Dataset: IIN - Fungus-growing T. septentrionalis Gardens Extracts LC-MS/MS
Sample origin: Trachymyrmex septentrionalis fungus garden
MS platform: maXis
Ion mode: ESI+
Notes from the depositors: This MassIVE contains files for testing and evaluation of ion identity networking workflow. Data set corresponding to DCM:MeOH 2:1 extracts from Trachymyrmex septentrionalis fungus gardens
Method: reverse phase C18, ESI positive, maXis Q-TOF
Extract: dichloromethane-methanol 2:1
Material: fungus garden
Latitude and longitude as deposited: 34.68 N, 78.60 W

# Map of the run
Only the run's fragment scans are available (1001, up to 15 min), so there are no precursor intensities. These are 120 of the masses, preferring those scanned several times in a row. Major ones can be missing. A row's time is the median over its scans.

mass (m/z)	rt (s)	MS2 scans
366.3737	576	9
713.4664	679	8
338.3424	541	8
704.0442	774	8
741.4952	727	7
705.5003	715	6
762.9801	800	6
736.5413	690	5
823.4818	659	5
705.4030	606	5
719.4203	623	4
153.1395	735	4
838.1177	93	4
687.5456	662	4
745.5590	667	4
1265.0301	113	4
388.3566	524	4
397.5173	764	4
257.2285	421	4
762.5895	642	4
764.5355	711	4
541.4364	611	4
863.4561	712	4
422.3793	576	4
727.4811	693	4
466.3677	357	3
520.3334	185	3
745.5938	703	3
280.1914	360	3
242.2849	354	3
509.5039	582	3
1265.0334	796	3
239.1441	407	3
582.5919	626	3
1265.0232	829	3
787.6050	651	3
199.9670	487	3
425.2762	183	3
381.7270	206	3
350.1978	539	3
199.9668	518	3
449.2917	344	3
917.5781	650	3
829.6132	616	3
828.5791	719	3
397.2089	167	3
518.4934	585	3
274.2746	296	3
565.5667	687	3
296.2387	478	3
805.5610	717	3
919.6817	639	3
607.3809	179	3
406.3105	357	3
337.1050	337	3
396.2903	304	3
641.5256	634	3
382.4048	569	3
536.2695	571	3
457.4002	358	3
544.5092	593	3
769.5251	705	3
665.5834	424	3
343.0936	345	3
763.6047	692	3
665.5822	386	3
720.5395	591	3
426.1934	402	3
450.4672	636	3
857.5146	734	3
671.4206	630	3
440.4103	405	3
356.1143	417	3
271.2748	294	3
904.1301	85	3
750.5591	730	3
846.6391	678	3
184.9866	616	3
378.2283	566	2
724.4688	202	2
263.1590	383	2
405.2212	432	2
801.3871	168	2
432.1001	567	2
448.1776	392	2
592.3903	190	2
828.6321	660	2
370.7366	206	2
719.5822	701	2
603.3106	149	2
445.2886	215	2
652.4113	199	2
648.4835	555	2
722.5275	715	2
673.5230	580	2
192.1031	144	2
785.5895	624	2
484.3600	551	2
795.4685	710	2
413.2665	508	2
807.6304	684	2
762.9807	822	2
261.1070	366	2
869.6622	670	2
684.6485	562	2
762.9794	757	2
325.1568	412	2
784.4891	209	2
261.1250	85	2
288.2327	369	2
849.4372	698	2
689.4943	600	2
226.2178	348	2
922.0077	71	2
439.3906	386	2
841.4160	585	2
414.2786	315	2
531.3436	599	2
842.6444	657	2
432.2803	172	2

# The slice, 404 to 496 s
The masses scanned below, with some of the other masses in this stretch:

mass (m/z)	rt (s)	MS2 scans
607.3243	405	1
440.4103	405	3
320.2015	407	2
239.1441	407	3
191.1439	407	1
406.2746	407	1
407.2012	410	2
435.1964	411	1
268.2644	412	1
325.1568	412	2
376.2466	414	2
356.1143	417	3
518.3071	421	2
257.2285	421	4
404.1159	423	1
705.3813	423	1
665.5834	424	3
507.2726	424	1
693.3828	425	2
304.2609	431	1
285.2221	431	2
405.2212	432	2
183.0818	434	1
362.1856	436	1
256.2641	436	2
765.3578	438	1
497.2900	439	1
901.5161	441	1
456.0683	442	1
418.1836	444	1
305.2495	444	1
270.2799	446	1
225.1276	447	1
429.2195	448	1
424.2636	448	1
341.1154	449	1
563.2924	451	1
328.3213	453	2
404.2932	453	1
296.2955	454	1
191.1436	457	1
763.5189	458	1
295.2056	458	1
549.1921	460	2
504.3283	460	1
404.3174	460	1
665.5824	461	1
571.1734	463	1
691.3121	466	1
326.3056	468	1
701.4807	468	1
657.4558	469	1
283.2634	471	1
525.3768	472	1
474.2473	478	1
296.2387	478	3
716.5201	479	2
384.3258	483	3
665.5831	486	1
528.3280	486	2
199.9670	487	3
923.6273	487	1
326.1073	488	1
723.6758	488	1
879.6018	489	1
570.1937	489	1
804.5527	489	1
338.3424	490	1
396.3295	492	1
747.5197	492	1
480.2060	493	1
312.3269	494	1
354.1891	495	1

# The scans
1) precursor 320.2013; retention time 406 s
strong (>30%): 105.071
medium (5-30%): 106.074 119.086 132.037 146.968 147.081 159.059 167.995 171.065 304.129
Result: Best ion formula, uncertain: C22H26NO+. This scan alone may not settle the call. Confidence 0.81.
Peak assignments: 105.071 C8H9+ | 119.086 C9H11+ | 147.081 C10H11O+

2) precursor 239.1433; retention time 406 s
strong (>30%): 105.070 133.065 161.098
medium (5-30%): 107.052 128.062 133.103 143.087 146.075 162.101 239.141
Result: Ion C17H19O+, likely [M+H]+ of C17H18O; structure open.

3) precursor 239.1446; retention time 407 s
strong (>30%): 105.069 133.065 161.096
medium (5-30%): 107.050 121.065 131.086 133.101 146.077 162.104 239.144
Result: Ion C17H19O+, likely [M+H]+ of C17H18O; structure open. Confidence 0.77.
Peak assignments: 105.069 C8H9+ | 107.050 C7H7O+ | 121.065 C8H9O+ | 131.086 C10H11+ | 133.065 C9H9O+ | 133.101 C10H13+ | 161.096 C11H13O+ (loss of C6H6) | 239.144 precursor

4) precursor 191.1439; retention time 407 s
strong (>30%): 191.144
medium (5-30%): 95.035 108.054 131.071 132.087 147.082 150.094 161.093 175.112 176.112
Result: Best ion formula, uncertain: C13H19O+. This scan alone may not settle the call.

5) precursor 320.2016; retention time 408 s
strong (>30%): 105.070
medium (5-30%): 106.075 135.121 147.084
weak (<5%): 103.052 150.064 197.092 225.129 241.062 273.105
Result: Best ion formula, uncertain: C22H26NO+. This scan alone may not settle the call. Confidence 0.81.
Peak assignments: 105.070 C8H9+ | 225.129 C16H17O+ (loss of C6H9N)

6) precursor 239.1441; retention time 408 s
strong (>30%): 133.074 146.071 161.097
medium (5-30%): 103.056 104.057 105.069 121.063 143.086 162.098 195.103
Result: Best ion formula, uncertain: C17H19O+. This scan alone may not settle the call. Much of the strong signal is not assigned to this ion.

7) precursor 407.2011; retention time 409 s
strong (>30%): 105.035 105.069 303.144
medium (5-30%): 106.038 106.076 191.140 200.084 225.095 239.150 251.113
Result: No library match. Ranked ion formulas (unconfirmed): C20H32NaO7+ 0.10.

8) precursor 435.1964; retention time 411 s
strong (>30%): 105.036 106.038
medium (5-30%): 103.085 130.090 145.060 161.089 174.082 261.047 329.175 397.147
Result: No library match. Formula: undetermined. By mass alone: 145.060 C5H9N2O3+.

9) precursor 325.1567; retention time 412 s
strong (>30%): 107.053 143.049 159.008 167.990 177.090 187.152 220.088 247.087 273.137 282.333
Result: Best ion formula, uncertain: C22H22NaO+. Another ion of the same compound would help confirm this. Much of the strong signal is not assigned to this ion.

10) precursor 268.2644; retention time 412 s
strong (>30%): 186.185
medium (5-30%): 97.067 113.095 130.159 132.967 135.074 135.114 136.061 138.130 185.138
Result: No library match. Ranked ion formulas (unconfirmed): C17H34NO+ 0.39. By mass alone: 130.159 C8H20N+.

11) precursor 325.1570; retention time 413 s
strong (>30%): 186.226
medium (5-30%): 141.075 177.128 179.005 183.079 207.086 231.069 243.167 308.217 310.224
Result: Best ion formula, uncertain: C22H22NaO+. Another ion of the same compound would help confirm this. Much of the strong signal is not assigned to this ion.

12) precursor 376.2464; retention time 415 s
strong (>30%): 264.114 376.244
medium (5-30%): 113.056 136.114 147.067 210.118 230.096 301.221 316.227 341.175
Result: Best ion formula, uncertain: C20H35NNaO4+. This scan alone may not settle the call.

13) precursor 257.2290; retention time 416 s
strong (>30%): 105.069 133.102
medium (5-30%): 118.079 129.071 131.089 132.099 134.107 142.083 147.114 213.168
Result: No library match. Ranked ion formulas (unconfirmed): C16H33S+ 0.69. Top candidate: [M+H]+ of C16H32S. If C16H33S+: fragments: 213.168 C13H25S+, 131.089 C7H15S+.

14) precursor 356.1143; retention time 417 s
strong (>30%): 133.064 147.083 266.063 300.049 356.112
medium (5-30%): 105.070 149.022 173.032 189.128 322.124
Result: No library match. Formula: undetermined. By mass alone: 105.070 C8H9+.

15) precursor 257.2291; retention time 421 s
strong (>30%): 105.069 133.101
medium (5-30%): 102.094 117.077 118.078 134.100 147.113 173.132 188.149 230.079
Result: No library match. Ranked ion formulas (unconfirmed): C16H33S+ 0.41.

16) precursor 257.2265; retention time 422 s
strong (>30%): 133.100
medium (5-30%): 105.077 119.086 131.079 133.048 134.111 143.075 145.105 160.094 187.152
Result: Best ion formula, uncertain: C19H29+. May be an in-source fragment. Much of the strong signal is not assigned to this ion.

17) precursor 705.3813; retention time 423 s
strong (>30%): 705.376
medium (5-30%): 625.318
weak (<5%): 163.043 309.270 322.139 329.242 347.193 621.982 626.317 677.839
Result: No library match. Formula: undetermined.

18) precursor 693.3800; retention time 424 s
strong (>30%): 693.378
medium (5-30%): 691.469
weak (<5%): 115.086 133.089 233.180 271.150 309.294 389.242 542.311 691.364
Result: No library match. Formula: undetermined. By mass alone: 115.086 C5H11N2O+.

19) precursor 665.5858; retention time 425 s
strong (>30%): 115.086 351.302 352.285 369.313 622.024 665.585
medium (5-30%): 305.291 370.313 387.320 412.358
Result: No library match. Formula: undetermined. By mass alone: 115.086 C5H11N2O+.

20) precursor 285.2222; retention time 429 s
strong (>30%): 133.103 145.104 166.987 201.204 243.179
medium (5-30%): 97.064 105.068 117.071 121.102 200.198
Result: Best ion formula, uncertain: C20H29O+. This scan alone may not settle the call. Much of the strong signal is not assigned to this ion.

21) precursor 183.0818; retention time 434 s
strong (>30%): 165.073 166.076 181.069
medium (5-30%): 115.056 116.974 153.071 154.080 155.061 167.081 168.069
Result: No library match. Formula: undetermined. Mass differences fit CH2O to 153.071.

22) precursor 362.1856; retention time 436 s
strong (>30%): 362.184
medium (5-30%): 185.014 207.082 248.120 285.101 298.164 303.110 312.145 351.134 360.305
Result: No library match. Formula: undetermined. Mass differences fit C3H9N to 303.110.

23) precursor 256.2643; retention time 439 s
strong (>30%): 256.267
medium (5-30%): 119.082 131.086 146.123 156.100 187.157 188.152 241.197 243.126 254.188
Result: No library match. Formula: undetermined.

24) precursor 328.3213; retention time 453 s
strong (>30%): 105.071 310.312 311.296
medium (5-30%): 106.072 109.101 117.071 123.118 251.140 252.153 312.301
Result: Tentatively NAE 18:0, CCCCCCCCCCCCCCCCCC(=O)NCCO or a related isomer (C20H41NO2, [M+H]+). Confidence 0.56.
Peak assignments: 105.071 C8H9+ | 109.101 C8H13+ | 123.118 C9H15+ | 310.312 C20H40NO+ (loss of H2O) | 311.296 C20H39O2+ (loss of NH3)

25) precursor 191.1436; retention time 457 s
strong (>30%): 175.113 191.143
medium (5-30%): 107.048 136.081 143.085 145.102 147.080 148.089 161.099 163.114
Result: Best ion formula, uncertain: C13H19O+. Confidence 0.68.
Peak assignments: 107.048 C7H7O+ (loss of C6H12) | 143.085 C11H11+ | 145.102 C11H13+ (loss of C2H6O) | 147.080 C10H11O+ (loss of C3H8) | 175.113 C12H15O+ (loss of CH4) | 191.143 precursor

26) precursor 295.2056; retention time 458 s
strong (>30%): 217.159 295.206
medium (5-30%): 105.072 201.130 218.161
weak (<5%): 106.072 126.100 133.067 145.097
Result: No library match. Ranked ion formulas (unconfirmed): C21H27O+ 0.09. Mass differences fit C6H6 to 217.159.

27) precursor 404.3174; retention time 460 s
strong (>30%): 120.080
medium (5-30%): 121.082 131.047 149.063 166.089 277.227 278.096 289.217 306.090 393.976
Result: Likely Phe-C16:0, CCCCCCCCCCCCCCCC(=O)NC(Cc1ccccc1)C(=O)O or a close isomer (C25H41NO3, [M+H]+). Much of the strong signal is not assigned to this ion.

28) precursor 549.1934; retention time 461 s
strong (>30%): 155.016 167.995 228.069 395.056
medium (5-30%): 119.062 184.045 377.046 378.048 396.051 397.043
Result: Ion C27H37N2O4S3+, likely [M+H]+ of C27H36N2O4S3; structure open. Confidence 0.78.
Peak assignments: 155.016 C7H7O2S+ | 184.045 C5H14NO2S2+ | 228.069 C10H14NO3S+ | 377.046 C17H17N2O2S3+ | 395.056 C17H19N2O3S3+

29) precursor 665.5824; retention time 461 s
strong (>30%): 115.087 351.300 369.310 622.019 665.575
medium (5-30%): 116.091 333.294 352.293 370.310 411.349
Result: Ion C40H77N2O5+, likely [M+H]+ of C40H76N2O5; structure open. Confidence 0.75.
Candidates for C40H76N2O5 [M+H]+, with the chance of each: 19% CCCCCCCCCCCCCC(CC(=O)NC(CCCN)C(=O)O)OC(=O)CCCCCCCCCC1CC1CCCCCC | 11% CCCCCCCCCC=CCCCCCCCC(=O)OC(CCCCCCCC)CCCCCCC(=O)NC(CCCN)C(=O)O | 70% other
Peak assignments: 115.087 C5H11N2O+ | 351.300 C21H39N2O2+ | 369.310 C21H41N2O3+ | 411.349 C25H47O4+ | 665.575 precursor

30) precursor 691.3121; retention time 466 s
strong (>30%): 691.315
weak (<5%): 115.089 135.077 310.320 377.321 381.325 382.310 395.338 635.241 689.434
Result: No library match. Formula: undetermined.

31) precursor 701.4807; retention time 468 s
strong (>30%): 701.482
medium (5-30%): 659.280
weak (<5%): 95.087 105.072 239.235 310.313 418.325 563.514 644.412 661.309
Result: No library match. Formula: undetermined.

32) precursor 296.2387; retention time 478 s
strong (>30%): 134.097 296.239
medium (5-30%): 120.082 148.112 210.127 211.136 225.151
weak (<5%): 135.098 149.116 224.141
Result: Ion C21H30N+, likely [M+H]+ of C21H29N; structure open. This scan alone may not settle the call. Confidence 0.88.
Peak assignments: 134.097 C9H12N+ | 148.112 C10H14N+ | 210.127 C15H16N+ (loss of C6H14) | 296.239 precursor

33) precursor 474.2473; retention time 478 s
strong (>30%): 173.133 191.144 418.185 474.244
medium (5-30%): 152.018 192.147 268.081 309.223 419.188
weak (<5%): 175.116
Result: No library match. Formula: undetermined. Mass differences fit C4H8 to 418.185. By mass alone: 173.133 C13H17+.

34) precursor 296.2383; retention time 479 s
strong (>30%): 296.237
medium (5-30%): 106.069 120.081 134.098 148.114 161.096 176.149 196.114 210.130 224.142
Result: The ion is C21H30N+. This scan alone may not settle the call.

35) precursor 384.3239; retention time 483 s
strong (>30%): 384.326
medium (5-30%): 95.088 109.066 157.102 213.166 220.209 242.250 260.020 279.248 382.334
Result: Best ion formula, uncertain: C26H42NO+. This scan alone may not settle the call.

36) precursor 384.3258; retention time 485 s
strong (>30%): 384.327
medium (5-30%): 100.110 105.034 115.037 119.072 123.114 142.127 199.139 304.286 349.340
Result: Best ion formula, uncertain: C26H42NO+. This scan alone may not settle the call.

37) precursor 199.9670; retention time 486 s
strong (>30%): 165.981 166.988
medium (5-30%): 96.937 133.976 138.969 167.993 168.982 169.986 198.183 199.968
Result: The ion is C7H6NS3+. This scan alone may not settle the call. Much of the strong signal is not assigned to this ion.

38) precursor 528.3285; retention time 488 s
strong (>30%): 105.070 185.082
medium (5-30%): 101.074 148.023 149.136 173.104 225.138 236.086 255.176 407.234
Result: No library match. Formula: undetermined. By mass alone: 105.070 C8H9+.

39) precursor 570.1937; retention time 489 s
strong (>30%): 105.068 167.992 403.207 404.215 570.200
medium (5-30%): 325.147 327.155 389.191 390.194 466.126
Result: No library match. Ranked ion formulas (unconfirmed): C27H33NNaO11+ 0.17.

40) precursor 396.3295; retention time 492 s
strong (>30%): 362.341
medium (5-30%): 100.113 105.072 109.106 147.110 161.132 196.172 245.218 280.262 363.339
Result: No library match. Ranked ion formulas (unconfirmed): C24H46NOS+ 0.08. Mass differences fit H2S to 362.341.

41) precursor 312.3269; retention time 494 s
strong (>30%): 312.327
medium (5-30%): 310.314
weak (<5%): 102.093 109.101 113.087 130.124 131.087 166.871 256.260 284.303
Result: The ion is C20H42NO+. This scan alone may not settle the call.

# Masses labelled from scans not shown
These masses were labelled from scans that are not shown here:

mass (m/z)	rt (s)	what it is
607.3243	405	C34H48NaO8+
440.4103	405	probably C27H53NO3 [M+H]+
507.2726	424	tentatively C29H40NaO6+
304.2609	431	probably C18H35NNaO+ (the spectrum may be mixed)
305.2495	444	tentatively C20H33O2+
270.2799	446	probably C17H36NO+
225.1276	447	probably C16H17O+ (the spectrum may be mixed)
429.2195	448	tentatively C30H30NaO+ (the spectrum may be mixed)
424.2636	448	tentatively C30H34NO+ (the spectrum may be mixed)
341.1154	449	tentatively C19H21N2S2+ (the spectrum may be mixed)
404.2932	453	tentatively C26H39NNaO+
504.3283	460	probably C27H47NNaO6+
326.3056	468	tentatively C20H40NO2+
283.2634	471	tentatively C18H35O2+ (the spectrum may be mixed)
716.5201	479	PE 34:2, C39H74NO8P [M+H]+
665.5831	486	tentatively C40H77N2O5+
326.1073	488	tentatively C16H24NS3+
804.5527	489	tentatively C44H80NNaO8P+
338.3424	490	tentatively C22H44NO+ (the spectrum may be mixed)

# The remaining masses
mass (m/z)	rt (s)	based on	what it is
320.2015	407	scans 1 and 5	tentatively C22H26NO+
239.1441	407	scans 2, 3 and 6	probably C17H18O [M+H]+
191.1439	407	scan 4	tentatively C13H19O+
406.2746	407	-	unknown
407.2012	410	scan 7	unknown
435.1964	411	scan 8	unknown
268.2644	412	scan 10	unknown
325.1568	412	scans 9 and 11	tentatively C22H22NaO+ (the spectrum may be mixed)
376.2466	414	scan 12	tentatively C20H35NNaO4+
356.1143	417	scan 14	unknown
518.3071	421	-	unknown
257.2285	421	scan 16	tentatively C19H29+ (the spectrum may be mixed)
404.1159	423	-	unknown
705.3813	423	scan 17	unknown
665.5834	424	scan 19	unknown
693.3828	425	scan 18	unknown
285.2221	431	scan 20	tentatively C20H29O+ (the spectrum may be mixed)
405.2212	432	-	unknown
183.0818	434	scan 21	unknown
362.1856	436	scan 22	unknown
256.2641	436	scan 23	unknown
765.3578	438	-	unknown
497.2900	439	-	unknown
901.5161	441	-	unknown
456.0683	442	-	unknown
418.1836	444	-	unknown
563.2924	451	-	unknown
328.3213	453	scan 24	tentatively NAE 18:0 or an isomer, C20H41NO2 [M+H]+
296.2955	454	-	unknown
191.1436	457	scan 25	tentatively C13H19O+
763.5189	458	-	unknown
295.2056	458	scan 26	unknown
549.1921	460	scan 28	probably C27H36N2O4S3 [M+H]+
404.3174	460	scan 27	likely Phe-C16:0 or an isomer, C25H41NO3 [M+H]+ (the spectrum may be mixed)
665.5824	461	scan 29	probably C40H76N2O5 [M+H]+
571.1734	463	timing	probably [M+Na]+ of the molecule that gives 549.1921 (C27H36N2O4S3)
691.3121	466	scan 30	unknown
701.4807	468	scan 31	unknown
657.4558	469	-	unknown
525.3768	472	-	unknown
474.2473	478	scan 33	unknown
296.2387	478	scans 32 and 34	probably C21H29N [M+H]+
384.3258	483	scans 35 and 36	tentatively C26H42NO+
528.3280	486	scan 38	unknown
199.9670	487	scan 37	probably C7H6NS3+ (the spectrum may be mixed)
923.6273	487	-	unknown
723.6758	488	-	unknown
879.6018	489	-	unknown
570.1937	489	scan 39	unknown
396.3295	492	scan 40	unknown
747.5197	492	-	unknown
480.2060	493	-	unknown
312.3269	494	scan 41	probably C20H42NO+
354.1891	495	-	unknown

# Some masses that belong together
- At 460 s, 2 masses probably come from one molecule, C27H36N2O4S3: 549.1921 [M+H]+ and 571.1734 [M+Na]+.